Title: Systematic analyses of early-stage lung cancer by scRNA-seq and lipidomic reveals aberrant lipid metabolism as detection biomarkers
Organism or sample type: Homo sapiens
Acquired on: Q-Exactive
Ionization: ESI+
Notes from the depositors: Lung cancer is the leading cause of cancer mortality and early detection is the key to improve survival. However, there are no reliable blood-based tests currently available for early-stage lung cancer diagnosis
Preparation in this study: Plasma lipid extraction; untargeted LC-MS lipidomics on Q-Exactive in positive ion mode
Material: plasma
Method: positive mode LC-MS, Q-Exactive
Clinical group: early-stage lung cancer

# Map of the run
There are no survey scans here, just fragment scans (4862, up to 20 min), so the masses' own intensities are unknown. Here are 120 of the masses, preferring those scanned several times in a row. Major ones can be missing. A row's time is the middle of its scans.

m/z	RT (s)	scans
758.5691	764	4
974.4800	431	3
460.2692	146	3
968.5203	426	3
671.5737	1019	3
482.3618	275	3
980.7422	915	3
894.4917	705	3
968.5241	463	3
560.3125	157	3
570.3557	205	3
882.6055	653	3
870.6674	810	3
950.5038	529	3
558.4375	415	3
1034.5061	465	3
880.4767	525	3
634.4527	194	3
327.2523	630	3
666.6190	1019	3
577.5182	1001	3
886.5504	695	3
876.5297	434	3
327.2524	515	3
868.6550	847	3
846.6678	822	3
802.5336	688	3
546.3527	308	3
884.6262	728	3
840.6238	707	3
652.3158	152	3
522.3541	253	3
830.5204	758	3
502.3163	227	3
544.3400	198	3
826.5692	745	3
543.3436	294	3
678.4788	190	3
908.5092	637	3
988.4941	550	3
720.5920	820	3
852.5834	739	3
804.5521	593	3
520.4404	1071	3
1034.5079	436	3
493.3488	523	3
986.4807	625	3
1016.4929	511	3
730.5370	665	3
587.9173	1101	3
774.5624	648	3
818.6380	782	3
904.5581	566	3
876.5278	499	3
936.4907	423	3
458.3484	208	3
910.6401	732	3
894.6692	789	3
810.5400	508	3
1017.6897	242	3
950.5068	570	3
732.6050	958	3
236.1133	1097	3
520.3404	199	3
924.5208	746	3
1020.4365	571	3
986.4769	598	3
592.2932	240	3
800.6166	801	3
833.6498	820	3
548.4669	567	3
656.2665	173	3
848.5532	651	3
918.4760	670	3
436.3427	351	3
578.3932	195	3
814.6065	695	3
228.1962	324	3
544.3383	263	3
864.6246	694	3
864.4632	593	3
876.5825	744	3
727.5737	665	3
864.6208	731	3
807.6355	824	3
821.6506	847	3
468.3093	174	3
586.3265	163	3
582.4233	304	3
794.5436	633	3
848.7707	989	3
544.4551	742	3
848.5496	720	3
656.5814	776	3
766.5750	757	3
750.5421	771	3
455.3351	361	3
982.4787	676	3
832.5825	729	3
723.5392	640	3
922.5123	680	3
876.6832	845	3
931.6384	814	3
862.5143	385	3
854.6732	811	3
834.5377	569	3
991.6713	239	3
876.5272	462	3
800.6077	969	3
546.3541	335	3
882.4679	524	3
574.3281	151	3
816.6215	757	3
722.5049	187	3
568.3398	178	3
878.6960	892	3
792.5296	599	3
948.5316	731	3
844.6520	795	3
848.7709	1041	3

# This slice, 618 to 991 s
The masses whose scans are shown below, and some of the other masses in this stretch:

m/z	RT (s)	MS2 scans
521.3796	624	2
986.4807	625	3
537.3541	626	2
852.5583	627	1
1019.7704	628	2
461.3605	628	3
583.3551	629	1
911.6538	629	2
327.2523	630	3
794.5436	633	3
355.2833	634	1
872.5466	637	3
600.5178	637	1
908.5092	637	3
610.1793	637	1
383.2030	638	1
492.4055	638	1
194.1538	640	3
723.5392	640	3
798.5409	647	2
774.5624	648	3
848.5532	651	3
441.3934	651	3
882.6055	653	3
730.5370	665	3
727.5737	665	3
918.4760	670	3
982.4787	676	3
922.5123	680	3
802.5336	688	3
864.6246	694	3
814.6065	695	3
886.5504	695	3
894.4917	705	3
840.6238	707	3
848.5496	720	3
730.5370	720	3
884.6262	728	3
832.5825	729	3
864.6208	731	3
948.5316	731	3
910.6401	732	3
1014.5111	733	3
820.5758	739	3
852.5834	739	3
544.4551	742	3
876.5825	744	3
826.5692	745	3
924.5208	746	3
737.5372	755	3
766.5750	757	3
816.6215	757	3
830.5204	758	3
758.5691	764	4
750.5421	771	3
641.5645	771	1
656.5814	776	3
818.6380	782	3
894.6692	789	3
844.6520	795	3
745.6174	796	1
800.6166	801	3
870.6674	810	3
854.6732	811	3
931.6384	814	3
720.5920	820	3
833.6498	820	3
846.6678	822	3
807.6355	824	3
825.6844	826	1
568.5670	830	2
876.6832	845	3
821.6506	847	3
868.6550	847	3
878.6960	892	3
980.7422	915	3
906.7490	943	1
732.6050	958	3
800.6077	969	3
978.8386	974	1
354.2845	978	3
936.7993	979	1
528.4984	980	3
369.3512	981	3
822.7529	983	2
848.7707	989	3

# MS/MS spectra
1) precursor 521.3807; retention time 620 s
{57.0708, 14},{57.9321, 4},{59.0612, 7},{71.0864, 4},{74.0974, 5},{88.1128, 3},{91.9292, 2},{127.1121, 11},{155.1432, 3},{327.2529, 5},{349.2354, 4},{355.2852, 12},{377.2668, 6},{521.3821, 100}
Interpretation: Likely formula C29H54O6 ([M+Na]+, ion C29H54NaO6+). Likely class: Glycerolipids.
Peaks: 57.0708: C4H9+ | 71.0864: C5H11+ | 127.1121: C8H15O+ | 155.1432: C10H19O+ | 349.2354: C19H34NaO4+ | 377.2668: C21H38NaO4+ | 521.3821: C29H54NaO6+ precursor

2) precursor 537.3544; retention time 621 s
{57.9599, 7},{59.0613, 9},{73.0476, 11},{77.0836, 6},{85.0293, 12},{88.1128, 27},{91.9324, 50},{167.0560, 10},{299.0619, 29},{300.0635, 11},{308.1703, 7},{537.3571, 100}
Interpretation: Elutes with scan 1, and the two masses fit one molecule, C29H54O6, as [M+Na]+ there and [M+K]+ here. The ion is then C29H54KO6+.

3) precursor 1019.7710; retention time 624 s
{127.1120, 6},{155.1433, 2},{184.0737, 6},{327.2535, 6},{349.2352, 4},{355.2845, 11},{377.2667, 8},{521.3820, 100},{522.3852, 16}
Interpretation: Elutes with scan 1, and together they fit one molecule, C29H54O6, as [M+Na]+ there and [2M+Na]+ here. The ion is then C58H108NaO12+.

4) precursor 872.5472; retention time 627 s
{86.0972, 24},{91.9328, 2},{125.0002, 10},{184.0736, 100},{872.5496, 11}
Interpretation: Ion formula probably C47H80NNaO10P+. This ion alone may not settle the call.
Peaks: 86.0972: C5H12N+ | 872.5496: C47H80NNaO10P+ precursor

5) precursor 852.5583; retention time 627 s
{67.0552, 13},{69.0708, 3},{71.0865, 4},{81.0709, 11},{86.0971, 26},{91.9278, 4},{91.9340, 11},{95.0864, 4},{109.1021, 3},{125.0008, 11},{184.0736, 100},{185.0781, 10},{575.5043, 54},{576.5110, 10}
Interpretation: Composition C43H83NO13P+; not identified further. Likely class: Glycerophospholipids. This scan alone may not settle the call.
Peaks: 67.0552: C5H7+ | 71.0865: C5H11+ | 81.0709: C6H9+ | 95.0864: C7H11+ | 125.0008: C2H6O4P+ | 575.5043: C37H67O4+ | 576.5110: C33H71NO4P+

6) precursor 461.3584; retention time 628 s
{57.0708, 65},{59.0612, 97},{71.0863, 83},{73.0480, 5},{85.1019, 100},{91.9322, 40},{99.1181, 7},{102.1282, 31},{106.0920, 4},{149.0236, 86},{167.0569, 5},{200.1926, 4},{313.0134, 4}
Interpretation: [M+H]+ of C29H48O4; a weak lead is CC(C)CCCCCCCCOC(=O)c1ccccc1C(=O)OCCCCCCCC(C)C or something close to it. Likely class: Benzene and substituted derivatives.
Candidates for C29H48O4 [M+H]+, with the chance of each: CC(C)CCCCCCCCOC(=O)c1ccccc1C(=O)OCCCCCCCC(C)C 0.10 | 1-O-decyl 2-O-undecyl benzene-1,2-dicarboxylate, CCCCCCCCCCCOC(=O)c1ccccc1C(=O)OCCCCCCCCCC 0.08 | CC(C)CCCCCCCCCCOC(=O)c1ccccc1C(=O)OCCCCCC(C)C 0.05 | 1-O-decyl 2-O-(9-methyldecyl) benzene-1,2-dicarboxylate, CCCCCCCCCCOC(=O)c1ccccc1C(=O)OCCCCCCCCC(C)C 0.04 | 2-O-(8-methylnonyl) 1-O-undecyl benzene-1,2-dicarboxylate, CCCCCCCCCCCOC(=O)c1ccccc1C(=O)OCCCCCCCC(C)C 0.03 | none of these 0.70
Peaks: 57.0708: C4H9+ | 71.0863: C5H11+ | 85.1019: C6H13+ | 99.1181: C7H15+ | 149.0236: C8H5O3+

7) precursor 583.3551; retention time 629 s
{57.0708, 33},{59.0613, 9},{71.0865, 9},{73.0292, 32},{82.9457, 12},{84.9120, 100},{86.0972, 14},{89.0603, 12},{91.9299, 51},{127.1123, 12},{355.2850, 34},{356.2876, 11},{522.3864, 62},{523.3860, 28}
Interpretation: Low-mass fragments fit 89.0603 C4H9O2+, 86.0972 C5H12N+, 73.0292 C3H5O2+, 71.0865 C5H11+, 59.0613 C2H7N2+, 57.0708 C4H9+.

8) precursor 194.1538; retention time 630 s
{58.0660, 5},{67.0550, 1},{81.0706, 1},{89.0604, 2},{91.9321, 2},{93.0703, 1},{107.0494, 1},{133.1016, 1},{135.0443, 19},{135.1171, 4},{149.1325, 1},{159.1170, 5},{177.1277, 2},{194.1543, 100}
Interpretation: Likely formula C12H19NO ([M+H]+, ion C12H20NO+).

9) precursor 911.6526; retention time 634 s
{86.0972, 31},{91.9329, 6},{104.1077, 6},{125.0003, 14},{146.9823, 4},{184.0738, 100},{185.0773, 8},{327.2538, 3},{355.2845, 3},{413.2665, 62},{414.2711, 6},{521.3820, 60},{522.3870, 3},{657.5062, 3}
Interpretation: Low-mass fragments fit 104.1077 C5H14NO+, 86.0972 C5H12N+.

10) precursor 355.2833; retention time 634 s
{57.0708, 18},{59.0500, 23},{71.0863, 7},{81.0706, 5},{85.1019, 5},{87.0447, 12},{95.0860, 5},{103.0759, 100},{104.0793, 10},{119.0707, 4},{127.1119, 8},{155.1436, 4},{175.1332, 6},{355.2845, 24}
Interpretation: Composition C21H39O4+; not identified further. This scan alone may not settle the call.
Peaks: 57.0708: C4H9+ | 59.0500: C3H7O+ | 71.0863: C5H11+ | 81.0706: C6H9+ | 85.1019: C6H13+ | 87.0447: C4H7O2+ | 95.0860: C7H11+ | 103.0759: C5H11O2+ | 127.1119: C8H15O+ | 155.1436: C10H19O+ | 175.1332: C9H19O3+ | 355.2845: C21H39O4+ precursor

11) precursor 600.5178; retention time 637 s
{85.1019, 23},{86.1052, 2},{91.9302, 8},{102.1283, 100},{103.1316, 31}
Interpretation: Low-mass fragments fit 102.1283 C6H16N+, 85.1019 C6H13+.

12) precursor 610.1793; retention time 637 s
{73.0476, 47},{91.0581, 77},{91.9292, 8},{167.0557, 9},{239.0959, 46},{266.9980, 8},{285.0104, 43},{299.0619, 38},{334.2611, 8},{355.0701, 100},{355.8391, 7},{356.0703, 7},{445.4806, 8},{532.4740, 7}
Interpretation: Reads as siloxane background ion.

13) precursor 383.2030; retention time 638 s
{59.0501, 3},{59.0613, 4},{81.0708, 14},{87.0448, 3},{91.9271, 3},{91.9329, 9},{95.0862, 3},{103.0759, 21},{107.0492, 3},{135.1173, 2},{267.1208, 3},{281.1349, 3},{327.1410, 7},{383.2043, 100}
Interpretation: [M+Na]+ of C18H32O7; best candidate, uncertain: Tributyl citrate, CCCCOC(=O)CC(O)(CC(=O)OCCCC)C(=O)OCCCC. This ion alone may not settle the call.
Peaks: 59.0501: C3H7O+ | 81.0708: C6H9+ | 87.0448: C4H7O2+ | 95.0862: C7H11+ | 103.0759: C5H11O2+ | 107.0492: C7H7O+ | 135.1173: C10H15+ | 267.1208: C12H20NaO5+ | 327.1410: C14H24NaO7+ | 383.2043: C18H32NaO7+ precursor

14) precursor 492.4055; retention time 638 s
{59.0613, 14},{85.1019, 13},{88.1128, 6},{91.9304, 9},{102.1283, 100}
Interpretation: Ion formula probably C30H54NO4+.
Peaks: 85.1019: C6H13+ | 88.1128: C5H14N+ | 102.1283: C6H16N+

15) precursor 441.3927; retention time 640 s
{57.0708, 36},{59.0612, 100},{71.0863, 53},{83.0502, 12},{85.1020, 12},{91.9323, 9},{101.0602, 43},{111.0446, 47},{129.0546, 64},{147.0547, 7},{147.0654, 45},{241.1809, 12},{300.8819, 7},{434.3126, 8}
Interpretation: Likely formula C27H52O4 ([M+H]+, ion C27H53O4+). Likely class: Fatty Acyls.
Candidates for C27H52O4 [M+H]+, with the chance of each: CCCCCCCCCCCCCOC(=O)CCCCC(=O)OCCCCCCCC (in silico) 0.14 | none of these 0.86
Peaks: 57.0708: C4H9+ | 71.0863: C5H11+ | 83.0502: C5H7O+ | 85.1020: C6H13+ | 101.0602: C5H9O2+ | 111.0446: C6H7O2+ | 129.0546: C6H9O3+ | 147.0654: C6H11O4+ | 241.1809: C14H25O3+

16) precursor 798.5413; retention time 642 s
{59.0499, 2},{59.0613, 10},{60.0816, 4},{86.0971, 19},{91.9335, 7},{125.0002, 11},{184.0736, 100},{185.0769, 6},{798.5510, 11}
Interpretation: Ion formula probably C42H82KNO8P+. This ion alone may not settle the call.
Peaks: 60.0816: C3H10N+ | 86.0971: C5H12N+ | 798.5510: C42H82KNO8P+ precursor

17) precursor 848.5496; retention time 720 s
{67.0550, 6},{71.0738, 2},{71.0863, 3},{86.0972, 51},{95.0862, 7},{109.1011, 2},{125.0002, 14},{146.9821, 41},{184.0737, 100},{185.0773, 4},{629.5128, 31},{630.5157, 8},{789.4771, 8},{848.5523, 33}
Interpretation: Low-mass fragments fit 95.0862 C7H11+, 86.0972 C5H12N+, 67.0550 C5H7+.

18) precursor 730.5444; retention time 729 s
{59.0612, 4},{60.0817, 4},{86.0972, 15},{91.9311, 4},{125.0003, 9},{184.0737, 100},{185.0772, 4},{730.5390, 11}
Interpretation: Likely formula C40H76NO8P ([M+H]+, ion C40H77NO8P+). Likely class: Glycerophospholipids.
Peaks: 60.0817: C3H10N+ | 86.0972: C5H12N+ | 125.0003: C2H6O4P+ | 730.5390: C40H77NO8P+ precursor

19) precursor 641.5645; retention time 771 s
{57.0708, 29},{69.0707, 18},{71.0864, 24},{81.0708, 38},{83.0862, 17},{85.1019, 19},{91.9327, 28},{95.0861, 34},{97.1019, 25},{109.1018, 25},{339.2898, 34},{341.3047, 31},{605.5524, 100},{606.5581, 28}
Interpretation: Candidate ion formulas, none certain: C39H78O4P+ 0.09. Low-mass fragments fit 109.1018 C8H13+, 97.1019 C7H13+, 95.0861 C7H11+, 85.1019 C6H13+, 83.0862 C6H11+, 81.0708 C6H9+, 71.0864 C5H11+, 69.0707 C5H9+, 57.0708 C4H9+.

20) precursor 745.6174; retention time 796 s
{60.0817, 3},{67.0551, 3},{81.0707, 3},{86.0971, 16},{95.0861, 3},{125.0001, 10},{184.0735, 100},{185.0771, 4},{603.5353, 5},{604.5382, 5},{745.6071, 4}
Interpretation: Likely formula C42H85N2O6P ([M+H]+, ion C42H86N2O6P+).
Peaks: 86.0971: C5H12N+ | 125.0001: C2H6O4P+

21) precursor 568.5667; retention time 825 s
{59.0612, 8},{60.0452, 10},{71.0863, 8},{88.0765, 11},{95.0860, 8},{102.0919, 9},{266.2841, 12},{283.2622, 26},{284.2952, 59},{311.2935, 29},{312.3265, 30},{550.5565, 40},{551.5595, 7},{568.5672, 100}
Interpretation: Likely formula C36H73NO3 ([M+H]+, ion C36H74NO3+).
Peaks: 60.0452: C2H6NO+ | 71.0863: C5H11+ | 88.0765: C4H10NO+ | 95.0860: C7H11+ | 102.0919: C5H12NO+ | 266.2841: C18H36N+ | 284.2952: C18H38NO+ | 312.3265: C20H42NO+ | 550.5565: C36H72NO2+ | 568.5672: C36H74NO3+ precursor

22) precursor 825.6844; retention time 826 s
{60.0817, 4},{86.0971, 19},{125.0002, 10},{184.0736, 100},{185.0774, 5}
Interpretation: Composition C48H94N2O6P+; not identified further.
Peaks: 86.0971: C5H12N+ | 125.0002: C2H6O4P+

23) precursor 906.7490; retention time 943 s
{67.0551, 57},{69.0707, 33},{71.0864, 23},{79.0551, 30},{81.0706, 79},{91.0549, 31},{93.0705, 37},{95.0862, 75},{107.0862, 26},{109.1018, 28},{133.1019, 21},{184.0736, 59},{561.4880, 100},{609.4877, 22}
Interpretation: Low-mass fragments fit 133.1019 C10H13+, 109.1018 C8H13+, 107.0862 C8H11+, 95.0862 C7H11+, 93.0705 C7H9+, 91.0549 C7H7+, 81.0706 C6H9+, 79.0551 C6H7+, 71.0864 C5H11+, 69.0707 C5H9+, 67.0551 C5H7+.

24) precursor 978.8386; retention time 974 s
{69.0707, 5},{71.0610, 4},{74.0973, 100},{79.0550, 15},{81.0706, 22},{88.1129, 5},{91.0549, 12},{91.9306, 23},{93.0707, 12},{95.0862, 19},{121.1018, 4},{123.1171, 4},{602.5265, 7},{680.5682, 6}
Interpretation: Low-mass fragments fit 95.0862 C7H11+, 93.0707 C7H9+, 91.0549 C7H7+, 81.0706 C6H9+, 79.0550 C6H7+, 74.0973 C4H12N+, 69.0707 C5H9+.

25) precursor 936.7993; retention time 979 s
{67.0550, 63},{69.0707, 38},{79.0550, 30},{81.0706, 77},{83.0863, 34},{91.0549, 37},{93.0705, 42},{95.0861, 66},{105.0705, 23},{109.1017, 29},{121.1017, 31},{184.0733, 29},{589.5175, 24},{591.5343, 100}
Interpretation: Composition C60H106NO6+; not identified further. Likely class: Glycerolipids.
Peaks: 67.0550: C5H7+ | 69.0707: C5H9+ | 79.0550: C6H7+ | 81.0706: C6H9+ | 83.0863: C6H11+ | 91.0549: C7H7+ | 93.0705: C7H9+ | 95.0861: C7H11+ | 105.0705: C8H9+ | 109.1017: C8H13+ | 121.1017: C9H13+ | 589.5175: C38H69O4+ | 591.5343: C38H71O4+

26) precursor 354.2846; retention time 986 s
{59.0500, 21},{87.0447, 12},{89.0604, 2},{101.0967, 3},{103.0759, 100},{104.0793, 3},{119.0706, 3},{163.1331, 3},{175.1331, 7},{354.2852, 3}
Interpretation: Likely formula C17H36O6 ([M+NH4]+, ion C17H40NO6+). Likely class: Organooxygen compounds.
Candidates for C17H36O6 [M+NH4]+, with the chance of each: CCCCOCCOCCOCOCCOCCOCCCC 0.42 | none of these 0.58
Peaks: 59.0500: C3H7O+ | 87.0447: C4H7O2+ | 103.0759: C5H11O2+ | 175.1331: C9H19O3+ | 354.2852: C17H40NO6+ precursor

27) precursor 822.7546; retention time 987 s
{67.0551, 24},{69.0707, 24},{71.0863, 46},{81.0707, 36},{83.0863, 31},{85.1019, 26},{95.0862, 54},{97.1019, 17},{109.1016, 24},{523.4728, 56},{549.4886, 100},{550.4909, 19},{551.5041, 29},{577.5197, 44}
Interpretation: Level 3: TG 48:1 | C51H96O6 | [M+NH4]+.
Peaks: 67.0551: C5H7+ | 69.0707: C5H9+ | 71.0863: C5H11+ | 81.0707: C6H9+ | 83.0863: C6H11+ | 85.1019: C6H13+ | 95.0862: C7H11+ | 97.1019: C7H13+ | 109.1016: C8H13+ | 523.4728: C33H63O4+ | 549.4886: C35H65O4+ | 551.5041: C35H67O4+ | 577.5197: C37H69O4+

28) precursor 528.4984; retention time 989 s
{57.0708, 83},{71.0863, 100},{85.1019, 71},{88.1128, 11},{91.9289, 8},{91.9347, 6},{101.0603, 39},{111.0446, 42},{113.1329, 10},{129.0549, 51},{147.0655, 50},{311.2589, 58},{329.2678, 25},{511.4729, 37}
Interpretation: Composition C32H66NO4+; not identified further. Likely class: Fatty Acyls.
Peaks: 57.0708: C4H9+ | 71.0863: C5H11+ | 85.1019: C6H13+ | 101.0603: C5H9O2+ | 111.0446: C6H7O2+ | 113.1329: C8H17+ | 129.0549: C6H9O3+ | 147.0655: C6H11O4+ | 329.2678: C19H37O4+ | 511.4729: C32H63O4+

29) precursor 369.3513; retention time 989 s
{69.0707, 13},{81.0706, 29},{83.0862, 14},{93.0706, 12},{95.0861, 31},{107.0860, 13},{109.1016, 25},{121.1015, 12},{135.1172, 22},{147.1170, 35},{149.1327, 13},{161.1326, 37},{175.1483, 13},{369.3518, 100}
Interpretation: Composition C27H45+; not identified further. Likely class: Steroids and steroid derivatives.
Peaks: 69.0707: C5H9+ | 81.0706: C6H9+ | 83.0862: C6H11+ | 93.0706: C7H9+ | 95.0861: C7H11+ | 107.0860: C8H11+ | 109.1016: C8H13+ | 121.1015: C9H13+ | 135.1172: C10H15+ | 147.1170: C11H15+ | 149.1327: C11H17+ | 161.1326: C12H17+ | 175.1483: C13H19+ | 369.3518: C27H45+ precursor

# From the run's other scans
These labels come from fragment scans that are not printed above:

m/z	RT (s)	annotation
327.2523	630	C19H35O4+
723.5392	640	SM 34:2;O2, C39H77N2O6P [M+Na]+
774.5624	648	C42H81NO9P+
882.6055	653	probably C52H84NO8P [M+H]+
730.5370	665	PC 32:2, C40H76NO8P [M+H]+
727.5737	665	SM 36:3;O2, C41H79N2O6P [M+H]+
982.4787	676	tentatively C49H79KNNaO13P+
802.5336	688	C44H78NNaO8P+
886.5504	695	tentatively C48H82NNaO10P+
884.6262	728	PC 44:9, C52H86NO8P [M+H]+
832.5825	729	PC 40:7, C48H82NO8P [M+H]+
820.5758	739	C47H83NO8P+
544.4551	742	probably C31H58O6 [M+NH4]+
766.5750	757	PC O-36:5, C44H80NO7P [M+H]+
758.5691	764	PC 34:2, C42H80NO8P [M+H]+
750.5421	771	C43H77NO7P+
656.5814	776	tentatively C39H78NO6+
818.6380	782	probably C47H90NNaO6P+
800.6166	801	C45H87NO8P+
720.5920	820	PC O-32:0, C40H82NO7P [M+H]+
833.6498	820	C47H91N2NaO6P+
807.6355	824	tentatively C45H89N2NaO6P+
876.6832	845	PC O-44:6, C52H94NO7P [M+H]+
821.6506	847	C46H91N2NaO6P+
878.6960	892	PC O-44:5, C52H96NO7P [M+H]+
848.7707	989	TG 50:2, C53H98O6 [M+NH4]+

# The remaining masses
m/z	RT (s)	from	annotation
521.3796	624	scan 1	probably C29H54O6 [M+Na]+
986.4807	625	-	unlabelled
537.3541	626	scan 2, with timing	probably [M+K]+ of the molecule that gives 521.3796 (C29H54O6)
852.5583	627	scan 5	probably C43H83NO13P+
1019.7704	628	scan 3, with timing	probably [2M+Na]+ of the molecule that gives 521.3796 (C29H54O6)
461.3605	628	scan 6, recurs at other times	tentatively CC(C)CCCCCCCCOC(=O)c1ccccc1C(=O)OCCCCCCCC(C)C or an isomer, C29H48O4 [M+H]+, usually a lab contaminant (perhaps background, or a peak's tail)
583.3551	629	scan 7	unlabelled
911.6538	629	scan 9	unlabelled
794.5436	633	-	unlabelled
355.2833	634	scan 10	probably C21H39O4+
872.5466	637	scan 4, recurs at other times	tentatively C47H80NNaO10P+ (perhaps background, or a peak's tail)
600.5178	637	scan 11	unlabelled
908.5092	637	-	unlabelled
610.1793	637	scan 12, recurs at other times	probably a siloxane background ion (perhaps background, or a peak's tail)
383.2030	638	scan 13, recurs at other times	tentatively Tributyl citrate, C18H32O7 [M+Na]+, usually a lab contaminant (perhaps background, or a peak's tail)
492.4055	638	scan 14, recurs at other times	tentatively C30H54NO4+ (perhaps background, or a peak's tail)
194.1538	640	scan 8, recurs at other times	probably C12H19NO [M+H]+ (perhaps background, or a peak's tail)
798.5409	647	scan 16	tentatively C42H82KNO8P+
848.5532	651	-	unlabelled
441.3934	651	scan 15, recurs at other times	probably C27H52O4 [M+H]+ (perhaps background, or a peak's tail)
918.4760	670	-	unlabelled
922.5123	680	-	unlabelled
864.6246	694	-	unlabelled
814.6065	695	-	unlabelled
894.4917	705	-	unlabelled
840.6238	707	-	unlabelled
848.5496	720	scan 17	unlabelled
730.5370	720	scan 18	probably C40H76NO8P [M+H]+
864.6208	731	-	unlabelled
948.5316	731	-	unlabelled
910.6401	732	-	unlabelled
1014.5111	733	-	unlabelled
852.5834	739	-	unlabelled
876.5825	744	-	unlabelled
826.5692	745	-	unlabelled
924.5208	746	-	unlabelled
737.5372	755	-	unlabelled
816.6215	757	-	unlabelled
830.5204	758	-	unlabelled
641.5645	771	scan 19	unlabelled
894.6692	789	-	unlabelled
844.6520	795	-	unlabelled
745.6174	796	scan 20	probably C42H85N2O6P [M+H]+
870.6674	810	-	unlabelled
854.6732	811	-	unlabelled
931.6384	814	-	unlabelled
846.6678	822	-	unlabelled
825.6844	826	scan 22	C48H94N2O6P+
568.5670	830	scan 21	probably C36H73NO3 [M+H]+
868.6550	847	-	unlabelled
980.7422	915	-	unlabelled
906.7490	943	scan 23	unlabelled
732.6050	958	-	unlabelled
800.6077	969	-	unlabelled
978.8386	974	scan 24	unlabelled
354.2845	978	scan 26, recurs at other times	probably C17H36O6 [M+NH4]+ (perhaps background, or a peak's tail)
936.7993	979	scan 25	C60H106NO6+
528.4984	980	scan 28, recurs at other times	C32H66NO4+ (perhaps background, or a peak's tail)
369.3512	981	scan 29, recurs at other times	C27H45+ (perhaps background, or a peak's tail)
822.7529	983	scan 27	TG 48:1, C51H96O6 [M+NH4]+

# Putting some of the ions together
- At 624 s, 3 masses probably come from one molecule, C29H54O6: 521.3796 [M+Na]+, 537.3541 [M+K]+ and 1019.7704 [2M+Na]+.